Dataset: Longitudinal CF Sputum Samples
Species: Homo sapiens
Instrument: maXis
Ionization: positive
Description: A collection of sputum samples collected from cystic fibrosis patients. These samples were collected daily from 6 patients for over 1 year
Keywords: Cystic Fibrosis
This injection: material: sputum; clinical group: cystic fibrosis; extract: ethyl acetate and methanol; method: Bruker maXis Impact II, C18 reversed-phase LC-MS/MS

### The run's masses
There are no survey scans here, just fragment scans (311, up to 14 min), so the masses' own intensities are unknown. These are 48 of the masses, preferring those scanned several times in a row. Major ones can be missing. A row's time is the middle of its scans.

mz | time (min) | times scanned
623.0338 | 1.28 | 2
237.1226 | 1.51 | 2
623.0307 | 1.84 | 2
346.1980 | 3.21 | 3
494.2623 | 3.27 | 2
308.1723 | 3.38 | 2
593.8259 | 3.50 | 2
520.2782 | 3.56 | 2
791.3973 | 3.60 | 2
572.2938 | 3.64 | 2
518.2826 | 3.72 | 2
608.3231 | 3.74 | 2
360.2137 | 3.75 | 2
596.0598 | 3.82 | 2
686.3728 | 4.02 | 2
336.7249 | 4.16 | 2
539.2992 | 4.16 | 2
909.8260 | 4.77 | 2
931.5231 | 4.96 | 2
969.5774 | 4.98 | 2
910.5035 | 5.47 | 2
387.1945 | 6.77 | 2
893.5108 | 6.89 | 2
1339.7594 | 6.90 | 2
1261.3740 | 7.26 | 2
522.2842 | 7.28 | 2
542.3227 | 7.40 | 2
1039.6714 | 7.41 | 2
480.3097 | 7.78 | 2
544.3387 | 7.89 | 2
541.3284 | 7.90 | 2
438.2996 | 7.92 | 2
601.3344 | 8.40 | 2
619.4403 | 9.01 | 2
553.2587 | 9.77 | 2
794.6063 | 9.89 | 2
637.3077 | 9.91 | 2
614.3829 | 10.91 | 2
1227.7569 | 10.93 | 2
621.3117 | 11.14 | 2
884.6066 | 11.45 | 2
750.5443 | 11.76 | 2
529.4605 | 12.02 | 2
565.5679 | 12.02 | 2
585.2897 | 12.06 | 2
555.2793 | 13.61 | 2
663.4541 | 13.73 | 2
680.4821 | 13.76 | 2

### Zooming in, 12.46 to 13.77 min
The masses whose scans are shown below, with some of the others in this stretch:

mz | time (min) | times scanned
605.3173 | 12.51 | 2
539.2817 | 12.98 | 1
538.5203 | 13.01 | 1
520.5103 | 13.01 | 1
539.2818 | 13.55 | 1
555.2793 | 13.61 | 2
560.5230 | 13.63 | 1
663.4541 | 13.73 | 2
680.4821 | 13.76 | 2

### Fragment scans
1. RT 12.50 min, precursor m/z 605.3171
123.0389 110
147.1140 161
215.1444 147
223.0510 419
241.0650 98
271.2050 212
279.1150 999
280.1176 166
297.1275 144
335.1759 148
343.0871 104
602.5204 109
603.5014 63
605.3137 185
Level 3: C33H50O6P2 | [M+H]+ | Bis (2,4-di-tert-butylphenyl) pentaerythritol diphosphite or isomer | CC(C)(C)c1ccc(OP2OCC3(CO2)COP(Oc2ccc(C(C)(C)C)cc2C(C)(C)C)OC3)c(C(C)(C)C)c1.
Assigned peaks:
  m/z 215.1444 C15H19O+
  m/z 271.2050 C19H27O+
  m/z 605.3137 C33H51O6P2+ (precursor)

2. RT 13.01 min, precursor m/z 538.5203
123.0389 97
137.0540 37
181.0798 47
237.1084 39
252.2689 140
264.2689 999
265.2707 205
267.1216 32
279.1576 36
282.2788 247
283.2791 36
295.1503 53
Level 3: Cer 18:1;O2/16:0 | C34H67NO3 | [M+H]+.
Assigned peaks:
  m/z 252.2689 C17H34N+
  m/z 264.2689 C18H34N+
  m/z 282.2788 C18H36NO+

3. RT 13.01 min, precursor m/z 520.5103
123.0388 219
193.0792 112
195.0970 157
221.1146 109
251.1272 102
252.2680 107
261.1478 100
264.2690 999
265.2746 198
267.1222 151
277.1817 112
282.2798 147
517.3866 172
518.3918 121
Elutes with scan 2, and together they fit one molecule, C34H67NO3, as [M+H]+ there and [M+H-H2O]+ here. [M+H-H2O]+ of Cer 18:1;O2/16:0, C34H67NO3 (rule-based lipid annotation).
Assigned peaks:
  m/z 252.2680 C17H34N+
  m/z 264.2690 C18H34N+
  m/z 282.2798 C18H36NO+

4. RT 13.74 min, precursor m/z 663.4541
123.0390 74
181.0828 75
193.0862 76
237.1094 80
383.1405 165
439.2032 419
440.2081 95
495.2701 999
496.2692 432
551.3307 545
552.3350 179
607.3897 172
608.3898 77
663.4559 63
Formula C42H63O4P, ion [M+H]+. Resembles Tris(2,4-di-tert-butylphenyl)phosphate (CC(C)(C)c1ccc(OP(=O)(Oc2ccc(C(C)(C)C)cc2C(C)(C)C)Oc2ccc(C(C)(C)C)cc2C(C)(C)C)c(C(C)(C)C)c1) but not peak for peak; possibly an isomer. Class: Organic phosphoric acids and derivatives.
Assigned peaks:
  m/z 383.1405 C22H24O4P+
  m/z 439.2032 C26H32O4P+
  m/z 495.2701 C30H40O4P+
  m/z 551.3307 C34H48O4P+
  m/z 607.3897 C38H56O4P+ (loss of C4H8)
  m/z 663.4559 C42H64O4P+ (precursor)

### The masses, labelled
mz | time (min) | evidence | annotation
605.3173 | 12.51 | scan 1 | tentatively Bis (2,4-di-tert-butylphenyl) pentaerythritol diphosphite or an isomer, C33H50O6P2 [M+H]+, usually a lab contaminant
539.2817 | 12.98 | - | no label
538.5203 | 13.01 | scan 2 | Cer 18:1;O2/16:0, C34H67NO3 [M+H]+
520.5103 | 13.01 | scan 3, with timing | probably [M+H-H2O]+ of the molecule that gives 538.5203 (Cer 18:1;O2/16:0)
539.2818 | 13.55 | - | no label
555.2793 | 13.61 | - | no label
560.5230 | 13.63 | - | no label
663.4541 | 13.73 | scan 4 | tentatively Tris(2,4-di-tert-butylphenyl)phosphate or an isomer, C42H63O4P [M+H]+, usually a lab contaminant
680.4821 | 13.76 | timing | probably [M+NH4]+ of the molecule that gives 663.4541 (tentatively Tris(2,4-di-tert-butylphenyl)phosphate or an isomer), usually a lab contaminant

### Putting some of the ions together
- At 13.01 min, 2 masses probably come from one molecule, Cer 18:1;O2/16:0 (C34H67NO3): 538.5203 [M+H]+ and 520.5103 [M+H-H2O]+.
- At 13.73 min, 2 masses probably come from one molecule, tentatively Tris(2,4-di-tert-butylphenyl)phosphate or an isomer (C42H63O4P), usually a lab contaminant: 663.4541 [M+H]+ and 680.4821 [M+NH4]+.